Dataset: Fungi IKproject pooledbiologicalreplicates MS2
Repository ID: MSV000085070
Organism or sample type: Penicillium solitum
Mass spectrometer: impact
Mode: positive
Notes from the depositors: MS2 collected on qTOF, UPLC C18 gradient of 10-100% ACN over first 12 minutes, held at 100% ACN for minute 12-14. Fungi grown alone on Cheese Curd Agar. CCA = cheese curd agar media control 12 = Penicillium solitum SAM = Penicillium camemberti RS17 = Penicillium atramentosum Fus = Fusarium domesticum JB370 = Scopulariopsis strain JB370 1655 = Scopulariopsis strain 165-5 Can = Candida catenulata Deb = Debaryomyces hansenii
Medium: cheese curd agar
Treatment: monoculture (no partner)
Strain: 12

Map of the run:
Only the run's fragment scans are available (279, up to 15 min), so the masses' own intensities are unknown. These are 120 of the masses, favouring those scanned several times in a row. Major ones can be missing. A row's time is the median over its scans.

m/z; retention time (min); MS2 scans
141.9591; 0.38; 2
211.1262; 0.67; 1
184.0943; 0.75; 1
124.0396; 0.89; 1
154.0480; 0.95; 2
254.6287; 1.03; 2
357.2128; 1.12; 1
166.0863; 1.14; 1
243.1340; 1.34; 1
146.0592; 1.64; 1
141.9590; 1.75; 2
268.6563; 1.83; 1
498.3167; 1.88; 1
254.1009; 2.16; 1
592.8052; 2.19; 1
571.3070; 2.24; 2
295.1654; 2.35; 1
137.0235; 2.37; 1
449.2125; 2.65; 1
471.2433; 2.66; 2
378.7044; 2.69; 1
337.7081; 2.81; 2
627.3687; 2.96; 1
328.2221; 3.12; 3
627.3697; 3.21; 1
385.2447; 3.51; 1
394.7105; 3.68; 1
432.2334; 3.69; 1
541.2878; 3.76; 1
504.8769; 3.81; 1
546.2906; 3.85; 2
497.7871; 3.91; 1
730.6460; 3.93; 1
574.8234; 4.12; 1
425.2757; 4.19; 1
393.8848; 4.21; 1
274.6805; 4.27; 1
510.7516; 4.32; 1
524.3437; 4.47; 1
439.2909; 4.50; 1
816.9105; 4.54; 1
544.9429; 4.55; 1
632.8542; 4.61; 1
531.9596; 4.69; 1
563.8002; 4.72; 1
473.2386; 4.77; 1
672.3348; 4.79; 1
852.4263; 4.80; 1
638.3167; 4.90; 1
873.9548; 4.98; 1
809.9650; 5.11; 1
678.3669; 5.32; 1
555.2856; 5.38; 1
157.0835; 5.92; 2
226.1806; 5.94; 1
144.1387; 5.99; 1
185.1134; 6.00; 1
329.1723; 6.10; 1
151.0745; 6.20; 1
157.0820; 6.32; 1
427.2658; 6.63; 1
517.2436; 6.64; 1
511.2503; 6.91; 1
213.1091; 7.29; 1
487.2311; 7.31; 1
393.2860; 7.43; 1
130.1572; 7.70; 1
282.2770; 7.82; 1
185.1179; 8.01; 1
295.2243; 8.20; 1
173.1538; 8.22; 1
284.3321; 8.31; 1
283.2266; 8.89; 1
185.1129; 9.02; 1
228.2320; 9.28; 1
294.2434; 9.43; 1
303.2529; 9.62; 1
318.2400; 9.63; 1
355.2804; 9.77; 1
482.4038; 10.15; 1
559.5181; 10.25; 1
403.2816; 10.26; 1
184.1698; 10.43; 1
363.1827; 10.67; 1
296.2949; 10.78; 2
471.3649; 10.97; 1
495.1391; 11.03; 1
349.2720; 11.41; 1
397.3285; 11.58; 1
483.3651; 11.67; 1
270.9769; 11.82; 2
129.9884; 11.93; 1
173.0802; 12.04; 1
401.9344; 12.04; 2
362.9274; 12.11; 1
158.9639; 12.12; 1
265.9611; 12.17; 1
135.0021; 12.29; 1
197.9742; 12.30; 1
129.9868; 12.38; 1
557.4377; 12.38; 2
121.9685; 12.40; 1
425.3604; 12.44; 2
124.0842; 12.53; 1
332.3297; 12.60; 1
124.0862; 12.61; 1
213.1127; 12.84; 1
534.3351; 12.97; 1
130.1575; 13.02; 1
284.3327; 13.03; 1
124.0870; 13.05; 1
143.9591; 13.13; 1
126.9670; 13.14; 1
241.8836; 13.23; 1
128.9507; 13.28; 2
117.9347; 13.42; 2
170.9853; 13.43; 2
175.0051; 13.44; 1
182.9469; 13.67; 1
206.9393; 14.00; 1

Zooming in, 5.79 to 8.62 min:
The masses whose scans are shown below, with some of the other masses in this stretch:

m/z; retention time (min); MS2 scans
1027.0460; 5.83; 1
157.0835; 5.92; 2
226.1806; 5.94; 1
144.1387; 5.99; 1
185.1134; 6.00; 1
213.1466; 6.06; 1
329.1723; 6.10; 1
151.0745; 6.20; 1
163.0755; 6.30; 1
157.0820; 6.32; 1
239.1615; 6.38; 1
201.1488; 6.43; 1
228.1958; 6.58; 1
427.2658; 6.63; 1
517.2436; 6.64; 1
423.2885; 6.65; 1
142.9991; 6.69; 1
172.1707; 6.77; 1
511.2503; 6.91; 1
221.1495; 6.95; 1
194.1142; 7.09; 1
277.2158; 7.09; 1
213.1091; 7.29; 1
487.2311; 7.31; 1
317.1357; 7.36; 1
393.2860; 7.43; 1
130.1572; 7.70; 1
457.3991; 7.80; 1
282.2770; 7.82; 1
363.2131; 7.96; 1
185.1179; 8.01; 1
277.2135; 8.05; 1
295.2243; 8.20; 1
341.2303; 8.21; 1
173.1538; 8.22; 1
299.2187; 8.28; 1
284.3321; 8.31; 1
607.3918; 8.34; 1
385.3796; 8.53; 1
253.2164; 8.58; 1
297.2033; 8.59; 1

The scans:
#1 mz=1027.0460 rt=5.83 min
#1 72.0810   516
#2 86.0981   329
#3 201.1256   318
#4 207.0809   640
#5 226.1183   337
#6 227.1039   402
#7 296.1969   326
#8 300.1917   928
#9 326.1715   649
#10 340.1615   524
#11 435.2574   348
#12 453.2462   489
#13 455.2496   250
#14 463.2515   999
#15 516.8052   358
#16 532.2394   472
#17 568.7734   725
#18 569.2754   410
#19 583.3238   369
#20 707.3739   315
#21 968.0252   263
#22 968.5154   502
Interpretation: By mass alone: 72.0810 C4H10N+.

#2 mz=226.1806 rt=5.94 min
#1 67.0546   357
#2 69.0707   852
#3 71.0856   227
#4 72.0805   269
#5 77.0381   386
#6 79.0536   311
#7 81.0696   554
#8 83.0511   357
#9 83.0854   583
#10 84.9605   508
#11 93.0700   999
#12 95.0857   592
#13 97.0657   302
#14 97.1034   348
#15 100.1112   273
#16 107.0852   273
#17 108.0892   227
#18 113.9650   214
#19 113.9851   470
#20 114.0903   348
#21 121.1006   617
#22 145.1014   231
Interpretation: Ion formula probably C13H24NO2+. Estimated probability 0.81.
Peaks:
- m/z 67.0546 C5H7+ loss of C8H17NO2
- m/z 69.0707 C5H9+ loss of C8H15NO2
- m/z 71.0856 C5H11+ loss of C8H13NO2
- m/z 72.0805 C4H10N+ loss of C9H14O2
- m/z 77.0381 C6H5+
- m/z 79.0536 C6H7+ loss of C7H17NO2
- m/z 81.0696 C6H9+ loss of C7H15NO2
- m/z 83.0854 C6H11+ loss of C7H13NO2
- m/z 93.0700 C7H9+ loss of C6H15NO2
- m/z 95.0857 C7H11+ loss of C6H13NO2
- m/z 97.0657 C6H9O+ loss of C7H15NO
- m/z 100.1112 C6H14N+ loss of C7H10O2
- m/z 107.0852 C8H11+ loss of C5H13NO2
- m/z 121.1006 C9H13+ loss of C4H11NO2
- m/z 145.1014 C11H13+

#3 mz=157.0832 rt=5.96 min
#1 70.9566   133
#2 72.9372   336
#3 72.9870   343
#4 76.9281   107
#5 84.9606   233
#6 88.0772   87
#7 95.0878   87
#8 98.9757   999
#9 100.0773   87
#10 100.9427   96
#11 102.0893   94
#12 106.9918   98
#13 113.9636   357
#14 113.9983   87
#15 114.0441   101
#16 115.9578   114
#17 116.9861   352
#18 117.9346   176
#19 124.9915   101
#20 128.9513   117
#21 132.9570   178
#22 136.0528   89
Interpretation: By mass alone: 88.0772 C4H10NO+.

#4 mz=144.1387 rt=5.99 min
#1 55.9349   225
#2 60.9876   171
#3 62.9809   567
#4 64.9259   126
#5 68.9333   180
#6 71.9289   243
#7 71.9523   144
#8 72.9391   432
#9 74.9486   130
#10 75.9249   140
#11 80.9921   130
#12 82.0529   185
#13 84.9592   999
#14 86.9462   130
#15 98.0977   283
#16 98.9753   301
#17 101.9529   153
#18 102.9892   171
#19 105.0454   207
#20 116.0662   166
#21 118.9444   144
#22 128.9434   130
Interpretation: Ion formula probably C8H18NO+. Some main peaks are unassigned, so the spectrum may be mixed.

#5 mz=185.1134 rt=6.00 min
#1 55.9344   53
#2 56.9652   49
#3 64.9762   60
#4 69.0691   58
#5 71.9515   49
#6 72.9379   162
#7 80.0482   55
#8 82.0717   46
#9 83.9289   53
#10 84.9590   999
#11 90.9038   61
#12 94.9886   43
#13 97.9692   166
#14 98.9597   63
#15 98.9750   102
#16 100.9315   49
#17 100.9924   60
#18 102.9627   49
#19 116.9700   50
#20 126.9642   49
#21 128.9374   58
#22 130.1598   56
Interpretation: No annotation.

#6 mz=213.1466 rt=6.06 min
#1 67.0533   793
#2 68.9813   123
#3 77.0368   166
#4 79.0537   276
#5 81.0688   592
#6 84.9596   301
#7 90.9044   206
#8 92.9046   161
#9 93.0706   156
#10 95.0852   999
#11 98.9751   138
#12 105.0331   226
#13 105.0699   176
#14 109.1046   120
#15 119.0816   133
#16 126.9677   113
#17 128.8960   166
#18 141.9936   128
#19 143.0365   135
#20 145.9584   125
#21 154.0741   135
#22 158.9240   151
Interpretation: Neutral losses: C3H9N to 154.0741.

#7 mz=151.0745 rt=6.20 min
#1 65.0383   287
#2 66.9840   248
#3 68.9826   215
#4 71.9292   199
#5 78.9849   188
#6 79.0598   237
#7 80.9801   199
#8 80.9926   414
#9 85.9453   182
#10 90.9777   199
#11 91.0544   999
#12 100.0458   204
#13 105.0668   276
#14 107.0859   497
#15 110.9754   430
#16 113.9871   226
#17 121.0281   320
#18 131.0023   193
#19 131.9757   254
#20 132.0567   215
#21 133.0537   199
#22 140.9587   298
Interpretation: Ion formula probably C9H11O2+. Some main peaks are unassigned, so the spectrum may be mixed.

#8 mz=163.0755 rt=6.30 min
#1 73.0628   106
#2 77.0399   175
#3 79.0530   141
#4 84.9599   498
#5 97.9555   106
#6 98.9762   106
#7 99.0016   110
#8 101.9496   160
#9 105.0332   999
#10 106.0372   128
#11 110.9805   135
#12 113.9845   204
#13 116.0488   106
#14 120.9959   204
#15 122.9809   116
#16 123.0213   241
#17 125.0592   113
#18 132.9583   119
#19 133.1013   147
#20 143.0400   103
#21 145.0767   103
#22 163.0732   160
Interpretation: Likely formula C10H10O2 ([M+H]+, ion C10H11O2+). Some main peaks are unassigned, so the spectrum may be mixed.

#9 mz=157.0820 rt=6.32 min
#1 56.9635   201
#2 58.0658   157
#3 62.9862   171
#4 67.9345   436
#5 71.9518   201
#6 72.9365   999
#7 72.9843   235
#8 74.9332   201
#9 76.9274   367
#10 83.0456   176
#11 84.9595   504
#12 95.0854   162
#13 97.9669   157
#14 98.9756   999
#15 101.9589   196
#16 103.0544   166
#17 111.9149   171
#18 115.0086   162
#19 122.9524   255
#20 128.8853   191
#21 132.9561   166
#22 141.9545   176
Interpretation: By mass alone: 58.0658 C3H8N+.

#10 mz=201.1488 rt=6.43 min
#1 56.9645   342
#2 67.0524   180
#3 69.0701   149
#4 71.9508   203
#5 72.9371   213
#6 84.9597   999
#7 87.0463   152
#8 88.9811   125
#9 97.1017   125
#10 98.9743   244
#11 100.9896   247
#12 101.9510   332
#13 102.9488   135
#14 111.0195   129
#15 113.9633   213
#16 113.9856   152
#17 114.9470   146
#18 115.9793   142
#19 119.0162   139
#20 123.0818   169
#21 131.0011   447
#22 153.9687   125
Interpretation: Ion formula probably C11H21O3+. Some main peaks are unassigned, so the spectrum may be mixed.

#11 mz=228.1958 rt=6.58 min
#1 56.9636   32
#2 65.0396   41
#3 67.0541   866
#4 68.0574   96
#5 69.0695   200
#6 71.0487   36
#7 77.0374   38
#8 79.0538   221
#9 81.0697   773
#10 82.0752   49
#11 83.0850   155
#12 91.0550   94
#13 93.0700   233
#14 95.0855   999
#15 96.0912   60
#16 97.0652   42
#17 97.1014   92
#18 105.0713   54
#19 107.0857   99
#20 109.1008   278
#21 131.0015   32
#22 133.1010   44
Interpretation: Likely formula C13H22O2 ([M+NH4]+, ion C13H26NO2+). Estimated probability 0.84.
Peaks:
- m/z 65.0396 C5H5+
- m/z 67.0541 C5H7+ loss of C8H19NO2
- m/z 69.0695 C5H9+ loss of C8H17NO2
- m/z 79.0538 C6H7+
- m/z 81.0697 C6H9+ loss of C7H17NO2
- m/z 83.0850 C6H11+ loss of C7H15NO2
- m/z 91.0550 C7H7+
- m/z 93.0700 C7H9+
- m/z 95.0855 C7H11+ loss of C6H15NO2
- m/z 97.0652 C6H9O+ loss of C7H17NO
- m/z 97.1014 C7H13+ loss of C6H13NO2
- m/z 105.0713 C8H9+
- m/z 107.0857 C8H11+
- m/z 109.1008 C8H13+ loss of C5H13NO2
- m/z 133.1010 C10H13+

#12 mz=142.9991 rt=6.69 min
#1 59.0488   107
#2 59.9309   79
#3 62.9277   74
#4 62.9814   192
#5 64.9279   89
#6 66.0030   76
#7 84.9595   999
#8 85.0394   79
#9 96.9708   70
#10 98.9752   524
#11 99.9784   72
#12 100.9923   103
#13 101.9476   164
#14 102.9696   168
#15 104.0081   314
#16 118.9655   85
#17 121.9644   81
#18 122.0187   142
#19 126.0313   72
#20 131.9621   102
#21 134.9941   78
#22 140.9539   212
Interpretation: Unknown.

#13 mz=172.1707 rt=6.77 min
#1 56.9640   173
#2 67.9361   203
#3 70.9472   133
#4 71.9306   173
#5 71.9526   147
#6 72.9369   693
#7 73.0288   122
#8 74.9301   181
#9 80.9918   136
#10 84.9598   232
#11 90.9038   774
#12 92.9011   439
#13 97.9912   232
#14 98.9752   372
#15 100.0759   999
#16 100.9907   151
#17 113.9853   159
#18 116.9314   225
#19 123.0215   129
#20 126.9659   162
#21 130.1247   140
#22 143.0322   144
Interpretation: Ion formula probably C10H22NO+. This scan alone may not settle the call. Some main peaks are unassigned, so the spectrum may be mixed.

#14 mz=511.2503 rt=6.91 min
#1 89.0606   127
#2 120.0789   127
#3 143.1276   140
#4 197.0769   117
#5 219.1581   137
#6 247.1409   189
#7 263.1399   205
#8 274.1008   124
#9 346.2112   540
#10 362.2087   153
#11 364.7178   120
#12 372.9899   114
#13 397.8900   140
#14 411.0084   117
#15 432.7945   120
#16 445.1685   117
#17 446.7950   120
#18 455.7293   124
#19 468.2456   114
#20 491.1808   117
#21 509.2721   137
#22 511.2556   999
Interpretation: Neutral losses: HNCO to 468.2456. By mass alone: 89.0606 C4H9O2+. Often a marker: 89.0606 (polyethylene glycol unit); isomers are possible.

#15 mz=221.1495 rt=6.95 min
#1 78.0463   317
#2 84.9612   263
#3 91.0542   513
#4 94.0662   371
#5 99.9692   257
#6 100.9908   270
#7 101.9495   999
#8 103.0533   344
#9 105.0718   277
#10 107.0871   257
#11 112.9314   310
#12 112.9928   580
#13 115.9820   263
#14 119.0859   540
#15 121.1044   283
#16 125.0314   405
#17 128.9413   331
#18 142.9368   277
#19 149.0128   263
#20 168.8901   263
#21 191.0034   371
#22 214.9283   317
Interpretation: No annotation.

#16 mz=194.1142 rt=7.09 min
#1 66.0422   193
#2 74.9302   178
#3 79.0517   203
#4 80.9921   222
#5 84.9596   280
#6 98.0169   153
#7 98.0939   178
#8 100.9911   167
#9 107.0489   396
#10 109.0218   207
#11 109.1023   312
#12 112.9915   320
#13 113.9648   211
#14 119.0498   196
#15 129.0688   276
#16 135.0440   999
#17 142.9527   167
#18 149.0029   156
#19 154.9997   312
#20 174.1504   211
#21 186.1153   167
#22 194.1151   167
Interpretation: No confident match or formula.

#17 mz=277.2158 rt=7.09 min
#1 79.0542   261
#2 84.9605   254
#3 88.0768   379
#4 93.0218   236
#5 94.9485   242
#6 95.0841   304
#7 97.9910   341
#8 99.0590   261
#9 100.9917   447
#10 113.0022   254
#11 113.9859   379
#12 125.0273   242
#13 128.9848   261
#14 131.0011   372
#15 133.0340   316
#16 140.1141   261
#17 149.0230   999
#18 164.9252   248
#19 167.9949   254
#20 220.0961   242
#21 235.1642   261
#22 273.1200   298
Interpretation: Ion formula probably C18H29O2+. The call may need more than this one scan. Some main peaks are unassigned, so the spectrum may be mixed.

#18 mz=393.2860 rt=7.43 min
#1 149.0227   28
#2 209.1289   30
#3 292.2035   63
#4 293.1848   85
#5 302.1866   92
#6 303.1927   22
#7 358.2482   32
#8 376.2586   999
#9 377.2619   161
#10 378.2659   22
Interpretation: Tentatively CC(C)(C)C(=O)Nc1cc(NC(=O)C(C)(C)C)cc(NC(=O)C(C)(C)C)c1 (C21H33N3O3, [M+NH4]+). Estimated probability 0.66. Class: Benzene and substituted derivatives.
Ranked candidates for C21H33N3O3 [M+NH4]+:
- CC(C)(C)C(=O)Nc1cc(NC(=O)C(C)(C)C)cc(NC(=O)C(C)(C)C)c1 (0.66)
- N-[3,5-bis(2-methylbutanoylamino)phenyl]-2-methylbutanamide, CCC(C)C(=O)Nc1cc(NC(=O)C(C)CC)cc(NC(=O)C(C)CC)c1 (0.05)
- other (0.29)
Peaks:
- m/z 292.2035 C16H26N3O2+ loss of C5H11NO
- m/z 293.1848 C16H25N2O3+ loss of C5H12N2
- m/z 376.2586 C21H34N3O3+ loss of NH3

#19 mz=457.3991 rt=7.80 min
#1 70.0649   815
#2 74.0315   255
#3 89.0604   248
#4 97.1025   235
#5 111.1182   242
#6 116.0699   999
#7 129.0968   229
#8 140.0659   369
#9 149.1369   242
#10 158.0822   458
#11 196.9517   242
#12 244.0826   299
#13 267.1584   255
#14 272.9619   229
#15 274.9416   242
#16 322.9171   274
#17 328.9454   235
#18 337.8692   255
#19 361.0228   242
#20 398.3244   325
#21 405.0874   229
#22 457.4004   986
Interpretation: Neutral losses: C3H9N to 398.3244. By mass alone: 116.0699 C5H10NO2+, 111.1182 C8H15+, 97.1025 C7H13+, 89.0604 C4H9O2+, 70.0649 C4H8N+. Often a marker: 89.0604 (polyethylene glycol unit), 70.0649 (proline immonium); isomers are possible. Candidate ion formulas, none certain: C26H53N2O4+ 0.17.

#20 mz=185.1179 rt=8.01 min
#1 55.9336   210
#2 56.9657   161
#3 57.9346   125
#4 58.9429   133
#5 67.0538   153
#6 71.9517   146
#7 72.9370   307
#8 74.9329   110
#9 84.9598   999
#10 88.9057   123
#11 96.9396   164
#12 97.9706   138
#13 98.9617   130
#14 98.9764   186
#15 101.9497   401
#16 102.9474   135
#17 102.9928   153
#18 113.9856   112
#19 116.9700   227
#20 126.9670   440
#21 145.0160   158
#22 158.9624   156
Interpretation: Ion formula probably C10H17O3+. The call may need more than this one scan. Some main peaks are unassigned, so the spectrum may be mixed.

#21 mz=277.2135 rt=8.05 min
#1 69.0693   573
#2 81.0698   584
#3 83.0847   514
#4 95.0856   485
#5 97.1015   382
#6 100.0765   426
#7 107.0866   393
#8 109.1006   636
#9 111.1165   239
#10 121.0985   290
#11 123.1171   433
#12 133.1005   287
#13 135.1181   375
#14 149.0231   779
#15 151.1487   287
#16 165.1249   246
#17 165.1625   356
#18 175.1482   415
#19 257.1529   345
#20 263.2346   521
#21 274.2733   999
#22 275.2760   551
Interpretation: By mass alone: 151.1487 C11H19+, 123.1171 C9H15+, 111.1165 C8H15+, 97.1015 C7H13+, 95.0856 C7H11+, 83.0847 C6H11+, 81.0698 C6H9+, 69.0693 C5H9+.

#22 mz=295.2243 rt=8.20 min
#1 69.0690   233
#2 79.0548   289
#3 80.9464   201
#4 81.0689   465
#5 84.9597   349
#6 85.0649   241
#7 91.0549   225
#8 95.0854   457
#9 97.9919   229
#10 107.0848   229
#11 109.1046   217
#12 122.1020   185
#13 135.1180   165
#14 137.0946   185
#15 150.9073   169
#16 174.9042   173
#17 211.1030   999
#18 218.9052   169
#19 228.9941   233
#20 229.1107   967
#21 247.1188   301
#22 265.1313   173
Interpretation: By mass alone: 91.0549 C7H7+, 79.0548 C6H7+, 69.0690 C5H9+. Often a marker: 91.0549 (benzyl or tropylium); isomers are possible.

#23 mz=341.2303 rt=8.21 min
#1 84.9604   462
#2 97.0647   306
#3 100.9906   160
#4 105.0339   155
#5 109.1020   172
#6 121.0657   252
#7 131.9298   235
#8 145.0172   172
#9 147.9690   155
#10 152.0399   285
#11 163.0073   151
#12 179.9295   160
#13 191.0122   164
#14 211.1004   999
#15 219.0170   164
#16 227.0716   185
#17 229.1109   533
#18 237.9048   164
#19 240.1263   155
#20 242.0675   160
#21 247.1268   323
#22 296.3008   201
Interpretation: By mass alone: 109.1020 C8H13+.

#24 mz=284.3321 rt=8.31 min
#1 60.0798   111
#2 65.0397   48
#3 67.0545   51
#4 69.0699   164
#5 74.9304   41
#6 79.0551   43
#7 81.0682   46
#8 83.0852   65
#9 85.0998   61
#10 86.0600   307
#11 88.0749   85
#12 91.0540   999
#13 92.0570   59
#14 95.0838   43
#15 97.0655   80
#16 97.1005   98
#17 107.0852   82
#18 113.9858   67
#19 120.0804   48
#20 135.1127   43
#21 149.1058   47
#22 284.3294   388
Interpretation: Ion formula probably C19H42N+.

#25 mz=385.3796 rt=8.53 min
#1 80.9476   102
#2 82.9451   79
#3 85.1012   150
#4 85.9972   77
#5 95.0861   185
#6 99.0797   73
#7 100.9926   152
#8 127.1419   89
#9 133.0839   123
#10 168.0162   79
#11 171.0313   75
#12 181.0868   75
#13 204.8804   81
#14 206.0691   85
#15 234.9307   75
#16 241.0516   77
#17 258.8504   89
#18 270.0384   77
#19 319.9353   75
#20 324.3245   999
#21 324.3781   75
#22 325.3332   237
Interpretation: Ion formula probably C23H49N2O2+.

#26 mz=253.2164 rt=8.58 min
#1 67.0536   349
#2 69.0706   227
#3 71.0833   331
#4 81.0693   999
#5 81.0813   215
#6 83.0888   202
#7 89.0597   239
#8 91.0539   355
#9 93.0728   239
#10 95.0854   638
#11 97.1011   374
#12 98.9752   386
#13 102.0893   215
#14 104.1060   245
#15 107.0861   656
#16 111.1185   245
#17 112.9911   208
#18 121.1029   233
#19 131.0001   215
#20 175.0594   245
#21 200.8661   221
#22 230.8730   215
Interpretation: The ion is C16H29O2+. Some main peaks are unassigned, so the spectrum may be mixed.

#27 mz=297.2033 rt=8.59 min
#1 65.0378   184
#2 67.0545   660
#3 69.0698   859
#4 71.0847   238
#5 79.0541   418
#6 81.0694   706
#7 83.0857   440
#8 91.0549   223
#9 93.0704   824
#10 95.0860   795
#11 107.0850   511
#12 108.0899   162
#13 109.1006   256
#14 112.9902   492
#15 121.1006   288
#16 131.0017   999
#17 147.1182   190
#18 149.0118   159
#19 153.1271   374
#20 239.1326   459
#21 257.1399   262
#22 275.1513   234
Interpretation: Ion formula probably C15H30NaO4+. Another ion of the same compound would help confirm this. Estimated probability 0.71.
Peaks:
- m/z 65.0378 C5H5+
- m/z 67.0545 C5H7+
- m/z 69.0698 C5H9+
- m/z 71.0847 C5H11+
- m/z 79.0541 C6H7+
- m/z 81.0694 C6H9+
- m/z 83.0857 C6H11+
- m/z 91.0549 C7H7+
- m/z 93.0704 C7H9+
- m/z 95.0860 C7H11+
- m/z 107.0850 C8H11+
- m/z 109.1006 C8H13+
- m/z 121.1006 C9H13+
- m/z 147.1182 C11H15+
- m/z 153.1271 C10H17O+

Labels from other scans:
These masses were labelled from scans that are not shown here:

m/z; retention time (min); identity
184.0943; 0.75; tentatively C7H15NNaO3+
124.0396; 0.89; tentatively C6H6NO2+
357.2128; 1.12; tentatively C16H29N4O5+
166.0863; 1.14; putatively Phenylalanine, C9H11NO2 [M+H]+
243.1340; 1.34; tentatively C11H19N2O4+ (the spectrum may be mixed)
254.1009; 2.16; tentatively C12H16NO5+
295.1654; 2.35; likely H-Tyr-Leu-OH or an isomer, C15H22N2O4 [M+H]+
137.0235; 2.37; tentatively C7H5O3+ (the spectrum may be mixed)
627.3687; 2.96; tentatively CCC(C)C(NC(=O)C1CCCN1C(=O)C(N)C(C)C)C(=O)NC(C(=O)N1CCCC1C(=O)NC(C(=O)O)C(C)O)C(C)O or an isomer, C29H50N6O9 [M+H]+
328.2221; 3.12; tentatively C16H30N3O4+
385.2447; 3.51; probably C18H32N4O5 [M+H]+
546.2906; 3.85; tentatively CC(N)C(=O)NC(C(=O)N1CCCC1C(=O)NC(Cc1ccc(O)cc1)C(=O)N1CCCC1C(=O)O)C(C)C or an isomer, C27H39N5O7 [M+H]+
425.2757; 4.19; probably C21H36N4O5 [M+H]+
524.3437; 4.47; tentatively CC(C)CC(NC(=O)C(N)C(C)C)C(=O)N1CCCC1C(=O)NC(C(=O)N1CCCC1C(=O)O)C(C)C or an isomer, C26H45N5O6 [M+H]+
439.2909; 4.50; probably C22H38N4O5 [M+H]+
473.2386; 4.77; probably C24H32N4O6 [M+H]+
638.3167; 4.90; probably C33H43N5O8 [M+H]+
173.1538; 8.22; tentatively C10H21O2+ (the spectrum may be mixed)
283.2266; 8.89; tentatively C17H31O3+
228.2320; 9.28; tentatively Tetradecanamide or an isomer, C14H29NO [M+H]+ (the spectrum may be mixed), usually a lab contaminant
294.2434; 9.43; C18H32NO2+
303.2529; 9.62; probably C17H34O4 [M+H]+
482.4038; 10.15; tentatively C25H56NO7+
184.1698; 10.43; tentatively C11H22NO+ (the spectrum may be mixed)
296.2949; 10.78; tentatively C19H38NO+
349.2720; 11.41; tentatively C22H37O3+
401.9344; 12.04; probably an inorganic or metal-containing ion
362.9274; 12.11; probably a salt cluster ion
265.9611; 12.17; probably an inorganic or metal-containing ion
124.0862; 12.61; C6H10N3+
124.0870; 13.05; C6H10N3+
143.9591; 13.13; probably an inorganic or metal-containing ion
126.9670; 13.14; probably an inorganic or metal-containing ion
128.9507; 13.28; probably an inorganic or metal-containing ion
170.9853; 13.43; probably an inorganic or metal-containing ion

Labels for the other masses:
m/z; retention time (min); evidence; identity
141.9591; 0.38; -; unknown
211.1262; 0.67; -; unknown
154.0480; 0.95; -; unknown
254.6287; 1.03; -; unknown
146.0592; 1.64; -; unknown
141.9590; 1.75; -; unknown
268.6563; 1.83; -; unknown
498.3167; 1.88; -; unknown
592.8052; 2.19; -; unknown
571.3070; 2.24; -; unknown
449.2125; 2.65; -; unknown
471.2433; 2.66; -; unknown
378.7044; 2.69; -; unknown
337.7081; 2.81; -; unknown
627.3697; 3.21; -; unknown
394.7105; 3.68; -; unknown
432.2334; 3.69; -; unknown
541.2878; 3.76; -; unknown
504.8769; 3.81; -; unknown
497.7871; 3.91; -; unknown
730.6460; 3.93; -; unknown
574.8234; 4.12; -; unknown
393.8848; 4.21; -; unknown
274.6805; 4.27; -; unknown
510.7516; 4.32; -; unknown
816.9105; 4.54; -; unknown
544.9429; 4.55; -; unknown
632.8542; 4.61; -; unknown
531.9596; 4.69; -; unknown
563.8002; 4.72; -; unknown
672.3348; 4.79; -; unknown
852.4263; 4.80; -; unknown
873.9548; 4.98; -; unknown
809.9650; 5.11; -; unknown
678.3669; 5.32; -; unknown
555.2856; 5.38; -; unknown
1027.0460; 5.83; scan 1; unknown
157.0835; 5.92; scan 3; unknown
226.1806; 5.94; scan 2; tentatively C13H24NO2+
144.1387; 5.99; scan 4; tentatively C8H18NO+ (the spectrum may be mixed)
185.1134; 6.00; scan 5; unknown
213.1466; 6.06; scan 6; unknown
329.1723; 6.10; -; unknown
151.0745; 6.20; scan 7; tentatively C9H11O2+ (the spectrum may be mixed)
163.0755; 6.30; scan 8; probably C10H10O2 [M+H]+ (the spectrum may be mixed)
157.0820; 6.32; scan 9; unknown
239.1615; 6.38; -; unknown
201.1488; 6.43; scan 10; tentatively C11H21O3+ (the spectrum may be mixed)
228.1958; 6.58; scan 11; probably C13H22O2 [M+NH4]+
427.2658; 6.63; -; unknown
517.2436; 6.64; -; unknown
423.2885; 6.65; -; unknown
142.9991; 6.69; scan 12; unknown
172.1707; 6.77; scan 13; tentatively C10H22NO+ (the spectrum may be mixed)
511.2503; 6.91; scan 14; unknown
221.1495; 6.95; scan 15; unknown
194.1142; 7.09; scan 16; unknown
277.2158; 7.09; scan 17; tentatively C18H29O2+ (the spectrum may be mixed)
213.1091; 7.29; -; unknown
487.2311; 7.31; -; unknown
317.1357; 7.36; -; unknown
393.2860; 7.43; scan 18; tentatively CC(C)(C)C(=O)Nc1cc(NC(=O)C(C)(C)C)cc(NC(=O)C(C)(C)C)c1, C21H33N3O3 [M+NH4]+, usually a lab contaminant
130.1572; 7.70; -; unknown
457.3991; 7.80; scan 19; unknown
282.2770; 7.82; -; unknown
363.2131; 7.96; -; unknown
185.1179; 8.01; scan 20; tentatively C10H17O3+ (the spectrum may be mixed)
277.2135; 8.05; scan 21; unknown
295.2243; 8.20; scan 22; unknown
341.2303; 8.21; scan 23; unknown
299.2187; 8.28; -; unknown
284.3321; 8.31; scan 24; tentatively C19H42N+
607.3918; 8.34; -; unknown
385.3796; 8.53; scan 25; tentatively C23H49N2O2+
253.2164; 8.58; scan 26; probably C16H29O2+ (the spectrum may be mixed)
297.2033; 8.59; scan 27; tentatively C15H30NaO4+
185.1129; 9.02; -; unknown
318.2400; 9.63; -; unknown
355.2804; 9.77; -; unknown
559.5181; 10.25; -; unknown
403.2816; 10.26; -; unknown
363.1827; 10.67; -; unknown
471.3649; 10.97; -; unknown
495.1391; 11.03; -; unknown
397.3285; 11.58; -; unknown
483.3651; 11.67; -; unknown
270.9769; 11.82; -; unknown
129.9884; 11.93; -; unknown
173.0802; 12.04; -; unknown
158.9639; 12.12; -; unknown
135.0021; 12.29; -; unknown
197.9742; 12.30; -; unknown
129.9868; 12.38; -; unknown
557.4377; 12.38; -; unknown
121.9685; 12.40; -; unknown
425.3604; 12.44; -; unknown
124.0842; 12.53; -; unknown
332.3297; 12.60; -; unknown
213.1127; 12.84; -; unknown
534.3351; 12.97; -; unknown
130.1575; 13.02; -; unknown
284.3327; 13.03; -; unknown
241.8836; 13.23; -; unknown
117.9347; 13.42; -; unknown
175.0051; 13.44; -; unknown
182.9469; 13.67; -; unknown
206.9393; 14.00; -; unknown